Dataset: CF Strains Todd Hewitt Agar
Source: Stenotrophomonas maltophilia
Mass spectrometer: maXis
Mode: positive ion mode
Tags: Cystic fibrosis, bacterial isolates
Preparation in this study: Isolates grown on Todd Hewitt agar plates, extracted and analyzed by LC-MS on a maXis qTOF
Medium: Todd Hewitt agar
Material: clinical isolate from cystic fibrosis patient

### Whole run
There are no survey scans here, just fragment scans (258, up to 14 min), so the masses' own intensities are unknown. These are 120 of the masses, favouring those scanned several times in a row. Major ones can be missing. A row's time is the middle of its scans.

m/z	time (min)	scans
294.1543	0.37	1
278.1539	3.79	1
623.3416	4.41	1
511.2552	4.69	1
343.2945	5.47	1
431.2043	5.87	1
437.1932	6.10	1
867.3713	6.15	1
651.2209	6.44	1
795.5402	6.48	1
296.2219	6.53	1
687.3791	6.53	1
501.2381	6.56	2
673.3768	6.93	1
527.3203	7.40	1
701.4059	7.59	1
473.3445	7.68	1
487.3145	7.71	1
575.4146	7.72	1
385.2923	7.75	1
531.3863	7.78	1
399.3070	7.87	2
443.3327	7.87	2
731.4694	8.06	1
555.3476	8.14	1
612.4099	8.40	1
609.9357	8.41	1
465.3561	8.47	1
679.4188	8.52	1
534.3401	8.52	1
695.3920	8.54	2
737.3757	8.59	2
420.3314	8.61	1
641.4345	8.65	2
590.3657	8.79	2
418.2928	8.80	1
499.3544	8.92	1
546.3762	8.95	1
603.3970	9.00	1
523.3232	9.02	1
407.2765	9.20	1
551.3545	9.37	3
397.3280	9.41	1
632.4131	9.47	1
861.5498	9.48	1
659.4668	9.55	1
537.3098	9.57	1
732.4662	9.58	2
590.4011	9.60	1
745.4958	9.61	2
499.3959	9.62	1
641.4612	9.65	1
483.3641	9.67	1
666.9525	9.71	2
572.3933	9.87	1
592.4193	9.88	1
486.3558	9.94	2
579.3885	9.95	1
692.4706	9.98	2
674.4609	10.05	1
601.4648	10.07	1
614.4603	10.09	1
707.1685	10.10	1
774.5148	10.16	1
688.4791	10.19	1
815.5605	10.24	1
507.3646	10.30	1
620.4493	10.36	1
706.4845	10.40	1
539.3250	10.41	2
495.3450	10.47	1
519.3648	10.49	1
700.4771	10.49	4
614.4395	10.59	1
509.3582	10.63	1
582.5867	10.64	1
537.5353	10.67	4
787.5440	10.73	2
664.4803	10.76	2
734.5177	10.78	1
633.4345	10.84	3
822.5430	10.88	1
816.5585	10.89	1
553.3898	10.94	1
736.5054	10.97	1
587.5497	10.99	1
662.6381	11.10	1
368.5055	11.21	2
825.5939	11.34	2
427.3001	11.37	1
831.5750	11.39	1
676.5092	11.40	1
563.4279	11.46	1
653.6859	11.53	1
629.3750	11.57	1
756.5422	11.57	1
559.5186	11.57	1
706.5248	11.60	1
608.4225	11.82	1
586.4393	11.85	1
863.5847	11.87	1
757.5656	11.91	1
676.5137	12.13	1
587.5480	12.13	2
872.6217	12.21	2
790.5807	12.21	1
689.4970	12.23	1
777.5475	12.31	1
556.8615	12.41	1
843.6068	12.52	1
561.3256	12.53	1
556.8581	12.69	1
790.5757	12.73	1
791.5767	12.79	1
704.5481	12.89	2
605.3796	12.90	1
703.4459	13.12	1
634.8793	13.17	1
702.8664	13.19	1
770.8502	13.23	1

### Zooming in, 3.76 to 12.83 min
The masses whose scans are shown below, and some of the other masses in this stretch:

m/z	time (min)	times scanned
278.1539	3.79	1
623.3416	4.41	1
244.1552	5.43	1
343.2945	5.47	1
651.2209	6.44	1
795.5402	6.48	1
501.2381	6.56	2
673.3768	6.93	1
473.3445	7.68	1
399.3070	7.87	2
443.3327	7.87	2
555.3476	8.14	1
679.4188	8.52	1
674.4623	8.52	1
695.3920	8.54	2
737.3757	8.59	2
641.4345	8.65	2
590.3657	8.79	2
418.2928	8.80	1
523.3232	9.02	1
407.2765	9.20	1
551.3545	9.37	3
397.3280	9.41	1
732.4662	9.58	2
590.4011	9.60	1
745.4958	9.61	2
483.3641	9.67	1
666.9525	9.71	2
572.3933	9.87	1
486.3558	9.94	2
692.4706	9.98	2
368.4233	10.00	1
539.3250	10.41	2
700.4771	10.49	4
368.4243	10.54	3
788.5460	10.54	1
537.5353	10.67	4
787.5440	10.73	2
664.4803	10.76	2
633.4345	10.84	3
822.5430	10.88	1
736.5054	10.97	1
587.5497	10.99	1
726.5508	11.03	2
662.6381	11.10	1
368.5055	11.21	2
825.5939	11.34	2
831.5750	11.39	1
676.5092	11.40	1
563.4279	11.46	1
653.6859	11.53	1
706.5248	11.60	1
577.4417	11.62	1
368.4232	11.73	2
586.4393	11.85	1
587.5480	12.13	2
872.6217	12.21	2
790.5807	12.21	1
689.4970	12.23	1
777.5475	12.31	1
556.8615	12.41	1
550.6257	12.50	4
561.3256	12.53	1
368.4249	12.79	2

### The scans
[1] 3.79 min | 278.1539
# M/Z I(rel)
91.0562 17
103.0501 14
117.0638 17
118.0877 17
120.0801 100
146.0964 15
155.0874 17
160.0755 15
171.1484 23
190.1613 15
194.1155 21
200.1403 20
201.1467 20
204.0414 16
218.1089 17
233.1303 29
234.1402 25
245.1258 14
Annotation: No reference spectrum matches. No formula scored well. Precursor loses CH3NO to 233.1303. Small ions: 146.0964 C10H12N+, 120.0801 C8H10N+.

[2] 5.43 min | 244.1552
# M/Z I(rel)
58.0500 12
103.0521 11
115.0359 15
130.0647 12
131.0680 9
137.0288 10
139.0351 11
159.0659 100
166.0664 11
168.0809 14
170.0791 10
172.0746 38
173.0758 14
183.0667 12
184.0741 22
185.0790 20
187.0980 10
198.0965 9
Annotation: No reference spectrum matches. No formula scored well.

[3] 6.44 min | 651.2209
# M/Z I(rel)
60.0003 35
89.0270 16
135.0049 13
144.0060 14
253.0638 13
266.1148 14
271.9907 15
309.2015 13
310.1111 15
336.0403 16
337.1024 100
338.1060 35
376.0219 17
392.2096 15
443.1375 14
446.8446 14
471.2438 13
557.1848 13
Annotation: Tentatively Diethylene glycol dibenzoate, O=C(OCCOCCOC(=O)c1ccccc1)c1ccccc1 or a related isomer (C18H18O5, [2M+Na]+). Another ion of the same compound would help confirm this.
Assigned peaks: 135.0049: C5H4NaO3+

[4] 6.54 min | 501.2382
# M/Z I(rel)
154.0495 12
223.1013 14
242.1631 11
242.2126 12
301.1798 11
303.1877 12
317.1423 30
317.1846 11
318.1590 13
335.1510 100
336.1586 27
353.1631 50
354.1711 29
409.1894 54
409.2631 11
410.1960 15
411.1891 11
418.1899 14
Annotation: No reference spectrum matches. Formula candidates: C30H33N2O5+ 0.08.

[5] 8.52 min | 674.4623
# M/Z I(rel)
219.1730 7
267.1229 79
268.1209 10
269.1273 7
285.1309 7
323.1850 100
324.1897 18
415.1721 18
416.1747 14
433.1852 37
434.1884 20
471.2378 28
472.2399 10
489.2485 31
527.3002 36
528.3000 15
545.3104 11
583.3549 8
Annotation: [M+NH4]+ of C39H60O8, probably CC(C)(C)c1cc(CCC(=O)OCC(CO)(CO)COC(=O)CCc2cc(C(C)(C)C)c(O)c(C(C)(C)C)c2)cc(C(C)(C)C)c1O.
Chance of each structure for C39H60O8 [M+NH4]+: CC(C)(C)c1cc(CCC(=O)OCC(CO)(CO)COC(=O)CCc2cc(C(C)(C)C)c(O)c(C(C)(C)C)c2)cc(C(C)(C)C)c1O: 76% | something else: 24%
Assigned peaks: 219.1730: C15H23O+ from *Cc1cc(C(C)(C)C)c(O)c(C(C)(C)C)c1 | 267.1229: C14H19O5+ | 285.1309: C14H21O6+ | 323.1850: C18H27O5+ | 433.1852: C23H29O8+ | 489.2485: C27H37O8+ | 545.3104: C31H45O8+

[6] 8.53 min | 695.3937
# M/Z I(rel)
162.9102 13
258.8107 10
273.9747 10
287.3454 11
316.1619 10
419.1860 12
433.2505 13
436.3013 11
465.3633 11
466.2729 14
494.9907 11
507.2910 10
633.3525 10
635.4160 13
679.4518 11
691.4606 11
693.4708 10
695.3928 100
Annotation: Elutes with scan 5, and together they fit one molecule, C39H60O8, as [M+NH4]+ there and [M+K]+ here. So this ion is probably C39H60KO8+.

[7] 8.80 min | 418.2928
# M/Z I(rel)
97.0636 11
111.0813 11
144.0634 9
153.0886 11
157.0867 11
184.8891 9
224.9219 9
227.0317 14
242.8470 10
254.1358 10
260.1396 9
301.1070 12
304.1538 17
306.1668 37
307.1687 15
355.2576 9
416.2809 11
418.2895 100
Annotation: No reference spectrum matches. Formula candidates: C25H40NO4+ 0.12. Small ions: 111.0813 C7H11O+.

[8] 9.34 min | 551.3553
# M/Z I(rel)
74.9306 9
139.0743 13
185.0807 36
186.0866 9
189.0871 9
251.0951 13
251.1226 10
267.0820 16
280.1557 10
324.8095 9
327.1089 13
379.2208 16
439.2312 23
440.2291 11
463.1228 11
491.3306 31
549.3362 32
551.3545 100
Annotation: Best ion formula, uncertain: C29H52NaO8+. This scan alone may not settle the call.

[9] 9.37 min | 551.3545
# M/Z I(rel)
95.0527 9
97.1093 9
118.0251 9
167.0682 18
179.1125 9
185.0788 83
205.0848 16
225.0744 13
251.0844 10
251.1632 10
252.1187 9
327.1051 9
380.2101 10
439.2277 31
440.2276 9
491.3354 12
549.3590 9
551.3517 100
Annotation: Likely formula C29H52O8 ([M+Na]+, ion C29H52NaO8+). This scan alone may not settle the call.
Assigned peaks: 167.0682: C7H12NaO3+ | 205.0848: C12H13O3+ | 251.1632: C15H23O3+ | 327.1051: C13H20NaO8+ | 439.2277: C21H36NaO8+ | 551.3517: precursor

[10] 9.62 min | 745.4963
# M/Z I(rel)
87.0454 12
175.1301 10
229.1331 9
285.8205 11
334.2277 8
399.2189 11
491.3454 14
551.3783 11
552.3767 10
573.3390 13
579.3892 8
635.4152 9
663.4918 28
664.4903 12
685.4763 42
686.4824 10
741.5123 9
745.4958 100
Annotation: Best ion formula, uncertain: C38H75NaO10P+. This scan alone may not settle the call.

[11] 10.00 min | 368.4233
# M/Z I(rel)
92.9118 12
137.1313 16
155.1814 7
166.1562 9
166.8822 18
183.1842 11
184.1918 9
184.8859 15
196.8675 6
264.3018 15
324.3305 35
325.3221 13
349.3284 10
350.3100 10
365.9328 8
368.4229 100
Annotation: Best ion formula, uncertain: C25H54N+. This scan alone may not settle the call. Some main peaks are unassigned, so the spectrum may be mixed.

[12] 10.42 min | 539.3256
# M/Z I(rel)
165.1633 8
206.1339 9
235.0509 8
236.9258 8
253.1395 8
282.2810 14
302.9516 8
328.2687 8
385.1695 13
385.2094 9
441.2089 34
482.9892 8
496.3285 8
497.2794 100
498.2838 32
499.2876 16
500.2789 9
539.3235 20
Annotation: The ion is C31H49NaO4P+. Another ion of the same compound would help confirm this.

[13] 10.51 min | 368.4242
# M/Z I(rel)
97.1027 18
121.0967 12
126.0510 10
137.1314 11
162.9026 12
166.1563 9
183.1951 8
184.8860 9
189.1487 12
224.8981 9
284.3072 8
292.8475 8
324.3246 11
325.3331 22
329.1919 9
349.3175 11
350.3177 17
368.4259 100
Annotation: Best ion formula, uncertain: C25H54N+. This scan alone may not settle the call.

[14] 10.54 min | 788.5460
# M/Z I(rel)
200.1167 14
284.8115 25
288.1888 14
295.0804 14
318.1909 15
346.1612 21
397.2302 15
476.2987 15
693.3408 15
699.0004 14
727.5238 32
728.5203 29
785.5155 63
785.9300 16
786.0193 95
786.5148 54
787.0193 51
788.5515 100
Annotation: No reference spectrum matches. No formula scored well. Precursor loses C2H4O2 to 728.5203.

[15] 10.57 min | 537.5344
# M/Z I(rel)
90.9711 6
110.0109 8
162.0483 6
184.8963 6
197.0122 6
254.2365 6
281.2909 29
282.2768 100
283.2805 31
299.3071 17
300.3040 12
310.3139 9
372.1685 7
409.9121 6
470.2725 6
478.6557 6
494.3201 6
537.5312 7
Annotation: Best ion formula, uncertain: C34H69N2O2+.
Chance of each structure for C34H68N2O2 [M+H]+: N-[2-(hexadecanoylamino)ethyl]hexadecanamide, CCCCCCCCCCCCCCCC(=O)NCCNC(=O)CCCCCCCCCCCCCCC: 29% | 2-hexyl-N-[2-(2-hexyldecanoylamino)ethyl]decanamide, CCCCCCCCC(CCCCCC)C(=O)NCCNC(=O)C(CCCCCC)CCCCCCCC: 4% | something else: 67%
Assigned peaks: 282.2768: C18H36NO+ | 299.3071: C18H39N2O+ | 537.5312: precursor

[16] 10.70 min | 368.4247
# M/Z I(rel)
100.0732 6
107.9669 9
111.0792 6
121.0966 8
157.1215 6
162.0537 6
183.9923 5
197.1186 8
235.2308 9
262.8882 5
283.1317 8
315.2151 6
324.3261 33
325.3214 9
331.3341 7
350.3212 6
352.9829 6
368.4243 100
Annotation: Best ion formula, uncertain: C25H54N+. This scan alone may not settle the call.

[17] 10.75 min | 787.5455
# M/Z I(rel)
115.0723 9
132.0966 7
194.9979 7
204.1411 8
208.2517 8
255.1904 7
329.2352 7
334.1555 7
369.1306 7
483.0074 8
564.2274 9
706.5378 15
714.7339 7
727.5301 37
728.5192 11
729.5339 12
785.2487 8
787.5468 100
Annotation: Best ion formula, uncertain: C41H81NaO10P+.

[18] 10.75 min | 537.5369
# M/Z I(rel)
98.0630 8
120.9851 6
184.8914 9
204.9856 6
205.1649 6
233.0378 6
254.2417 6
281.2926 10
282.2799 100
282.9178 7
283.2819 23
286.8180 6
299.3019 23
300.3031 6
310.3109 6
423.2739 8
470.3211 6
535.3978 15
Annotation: Best ion formula, uncertain: C34H69N2O2+.
Chance of each structure for C34H68N2O2 [M+H]+: N-[2-(hexadecanoylamino)ethyl]hexadecanamide, CCCCCCCCCCCCCCCC(=O)NCCNC(=O)CCCCCCCCCCCCCCC: 38% | something else: 62%
Assigned peaks: 281.2926: C18H37N2+ | 282.2799: C18H36NO+ | 310.3109: C20H40NO+

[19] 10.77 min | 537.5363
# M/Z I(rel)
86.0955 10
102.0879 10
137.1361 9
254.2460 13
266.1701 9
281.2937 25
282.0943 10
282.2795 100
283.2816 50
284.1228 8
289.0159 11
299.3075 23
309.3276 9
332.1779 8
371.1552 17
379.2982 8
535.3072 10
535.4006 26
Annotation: Best ion formula, uncertain: C34H69N2O2+.

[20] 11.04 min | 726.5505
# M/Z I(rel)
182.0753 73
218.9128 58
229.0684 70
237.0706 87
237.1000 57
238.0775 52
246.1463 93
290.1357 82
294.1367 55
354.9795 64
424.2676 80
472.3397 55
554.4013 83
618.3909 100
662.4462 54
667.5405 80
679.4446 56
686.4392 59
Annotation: Best ion formula, uncertain: C41H76NO9+. This scan alone may not settle the call.

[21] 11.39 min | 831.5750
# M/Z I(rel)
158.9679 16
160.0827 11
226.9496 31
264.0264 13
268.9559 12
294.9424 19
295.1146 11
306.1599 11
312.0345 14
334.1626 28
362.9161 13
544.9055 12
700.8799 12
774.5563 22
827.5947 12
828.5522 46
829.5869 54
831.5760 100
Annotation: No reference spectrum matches. No formula scored well.

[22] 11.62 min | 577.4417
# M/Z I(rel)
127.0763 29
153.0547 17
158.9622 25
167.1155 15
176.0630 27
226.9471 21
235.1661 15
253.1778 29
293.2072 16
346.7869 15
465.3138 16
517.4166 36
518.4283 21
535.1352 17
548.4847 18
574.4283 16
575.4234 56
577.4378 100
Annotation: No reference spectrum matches. No formula scored well. Precursor loses C2H4O2 to 517.4166. Small ions: 127.0763 C7H11O2+.

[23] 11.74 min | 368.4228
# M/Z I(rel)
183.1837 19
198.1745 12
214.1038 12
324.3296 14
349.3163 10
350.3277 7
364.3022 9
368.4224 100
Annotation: Best ion formula, uncertain: C25H54N+. This scan alone may not settle the call.

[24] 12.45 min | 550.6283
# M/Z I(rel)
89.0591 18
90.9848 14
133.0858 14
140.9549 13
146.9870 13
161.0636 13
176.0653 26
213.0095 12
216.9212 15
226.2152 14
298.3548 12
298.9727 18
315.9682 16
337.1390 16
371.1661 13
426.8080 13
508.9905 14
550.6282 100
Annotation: Best ion formula, uncertain: C38H80N+. Some main peaks are unassigned, so the spectrum may be mixed.

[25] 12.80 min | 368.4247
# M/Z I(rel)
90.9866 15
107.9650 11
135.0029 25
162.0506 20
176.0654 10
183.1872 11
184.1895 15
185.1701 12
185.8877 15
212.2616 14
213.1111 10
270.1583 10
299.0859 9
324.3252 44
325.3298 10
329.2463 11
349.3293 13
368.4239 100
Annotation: Best ion formula, uncertain: C25H54N+. This scan alone may not settle the call. Some main peaks are unassigned, so the spectrum may be mixed.

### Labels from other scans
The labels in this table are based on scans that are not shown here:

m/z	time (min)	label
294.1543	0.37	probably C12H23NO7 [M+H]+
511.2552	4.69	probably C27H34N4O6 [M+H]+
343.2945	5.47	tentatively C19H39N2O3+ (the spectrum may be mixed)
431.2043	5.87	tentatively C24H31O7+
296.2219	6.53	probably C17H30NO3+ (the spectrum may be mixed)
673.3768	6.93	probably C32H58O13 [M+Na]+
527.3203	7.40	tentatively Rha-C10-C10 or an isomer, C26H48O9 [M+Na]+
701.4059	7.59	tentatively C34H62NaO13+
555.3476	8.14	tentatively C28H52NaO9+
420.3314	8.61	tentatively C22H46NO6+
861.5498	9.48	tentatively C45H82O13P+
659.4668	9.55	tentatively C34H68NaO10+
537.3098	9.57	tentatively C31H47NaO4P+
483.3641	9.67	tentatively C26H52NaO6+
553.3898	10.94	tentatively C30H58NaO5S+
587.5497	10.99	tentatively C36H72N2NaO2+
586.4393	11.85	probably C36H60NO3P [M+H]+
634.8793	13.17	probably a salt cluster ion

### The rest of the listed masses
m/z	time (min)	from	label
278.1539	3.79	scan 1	no label
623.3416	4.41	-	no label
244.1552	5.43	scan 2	no label
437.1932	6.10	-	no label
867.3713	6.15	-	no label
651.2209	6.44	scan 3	tentatively Diethylene glycol dibenzoate or an isomer, C18H18O5 [2M+Na]+, usually a lab contaminant
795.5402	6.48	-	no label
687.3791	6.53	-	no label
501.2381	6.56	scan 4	no label
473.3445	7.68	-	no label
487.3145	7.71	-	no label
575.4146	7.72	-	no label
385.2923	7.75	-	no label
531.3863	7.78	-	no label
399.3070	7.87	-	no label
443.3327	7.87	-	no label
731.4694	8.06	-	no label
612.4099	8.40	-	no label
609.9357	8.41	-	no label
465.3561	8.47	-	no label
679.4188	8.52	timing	probably [M+Na]+ of the molecule that gives 674.4623 (C39H60O8), usually a lab contaminant
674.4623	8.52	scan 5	likely CC(C)(C)c1cc(CCC(=O)OCC(CO)(CO)COC(=O)CCc2cc(C(C)(C)C)c(O)c(C(C)(C)C)c2)cc(C(C)(C)C)c1O, C39H60O8 [M+NH4]+, usually a lab contaminant
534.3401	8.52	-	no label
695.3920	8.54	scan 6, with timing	probably [M+K]+ of the molecule that gives 674.4623 (C39H60O8), usually a lab contaminant
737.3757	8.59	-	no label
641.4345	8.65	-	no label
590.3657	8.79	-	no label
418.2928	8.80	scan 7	no label
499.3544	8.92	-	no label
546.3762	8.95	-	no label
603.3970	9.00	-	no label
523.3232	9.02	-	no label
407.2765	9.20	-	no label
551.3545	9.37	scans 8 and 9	probably C29H52O8 [M+Na]+
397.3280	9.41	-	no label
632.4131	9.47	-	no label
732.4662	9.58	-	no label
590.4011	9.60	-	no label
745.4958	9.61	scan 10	tentatively C38H75NaO10P+
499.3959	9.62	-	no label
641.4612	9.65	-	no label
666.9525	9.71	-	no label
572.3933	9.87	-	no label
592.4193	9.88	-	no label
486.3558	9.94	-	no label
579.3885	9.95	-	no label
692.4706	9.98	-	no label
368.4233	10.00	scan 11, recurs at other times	tentatively C25H54N+ (the spectrum may be mixed) (perhaps background, or a peak's tail)
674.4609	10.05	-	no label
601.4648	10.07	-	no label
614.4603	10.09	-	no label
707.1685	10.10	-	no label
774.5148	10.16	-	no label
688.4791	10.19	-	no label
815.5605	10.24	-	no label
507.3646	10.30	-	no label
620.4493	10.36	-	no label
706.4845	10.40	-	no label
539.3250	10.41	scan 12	probably C31H49NaO4P+
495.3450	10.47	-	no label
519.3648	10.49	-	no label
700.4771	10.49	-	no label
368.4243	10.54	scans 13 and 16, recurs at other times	tentatively C25H54N+ (perhaps background, or a peak's tail)
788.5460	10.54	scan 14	no label
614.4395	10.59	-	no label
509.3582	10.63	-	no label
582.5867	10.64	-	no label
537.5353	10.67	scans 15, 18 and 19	tentatively C34H69N2O2+
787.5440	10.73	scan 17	tentatively C41H81NaO10P+
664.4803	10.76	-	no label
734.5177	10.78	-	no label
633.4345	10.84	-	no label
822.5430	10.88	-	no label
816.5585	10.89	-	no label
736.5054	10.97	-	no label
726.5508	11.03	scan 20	tentatively C41H76NO9+
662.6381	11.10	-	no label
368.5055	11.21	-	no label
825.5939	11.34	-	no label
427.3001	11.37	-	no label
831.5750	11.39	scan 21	no label
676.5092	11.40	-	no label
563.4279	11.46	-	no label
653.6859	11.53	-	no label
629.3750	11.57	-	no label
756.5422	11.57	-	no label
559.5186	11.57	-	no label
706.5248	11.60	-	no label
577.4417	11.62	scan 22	no label
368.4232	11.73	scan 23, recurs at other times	tentatively C25H54N+ (perhaps background, or a peak's tail)
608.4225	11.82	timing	probably [M+Na]+ of the molecule that gives 586.4393 (C36H60NO3P)
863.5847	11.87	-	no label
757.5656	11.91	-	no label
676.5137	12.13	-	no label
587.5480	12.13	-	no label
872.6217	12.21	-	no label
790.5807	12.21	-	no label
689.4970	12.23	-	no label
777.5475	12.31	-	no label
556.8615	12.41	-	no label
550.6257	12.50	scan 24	tentatively C38H80N+ (the spectrum may be mixed)
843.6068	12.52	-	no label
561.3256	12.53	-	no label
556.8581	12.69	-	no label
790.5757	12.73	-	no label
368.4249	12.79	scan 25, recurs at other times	tentatively C25H54N+ (the spectrum may be mixed) (perhaps background, or a peak's tail)
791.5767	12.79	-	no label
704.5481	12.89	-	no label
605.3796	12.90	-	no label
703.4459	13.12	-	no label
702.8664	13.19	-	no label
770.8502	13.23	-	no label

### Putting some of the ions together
- At 8.52 min, 3 masses probably come from one molecule, likely CC(C)(C)c1cc(CCC(=O)OCC(CO)(CO)COC(=O)CCc2cc(C(C)(C)C)c(O)c(C(C)(C)C)c2)cc(C(C)(C)C)c1O (C39H60O8), usually a lab contaminant: 674.4623 [M+NH4]+, 679.4188 [M+Na]+ and 695.3920 [M+K]+.
- At 11.85 min, 2 masses probably come from one molecule, C36H60NO3P: 586.4393 [M+H]+ and 608.4225 [M+Na]+.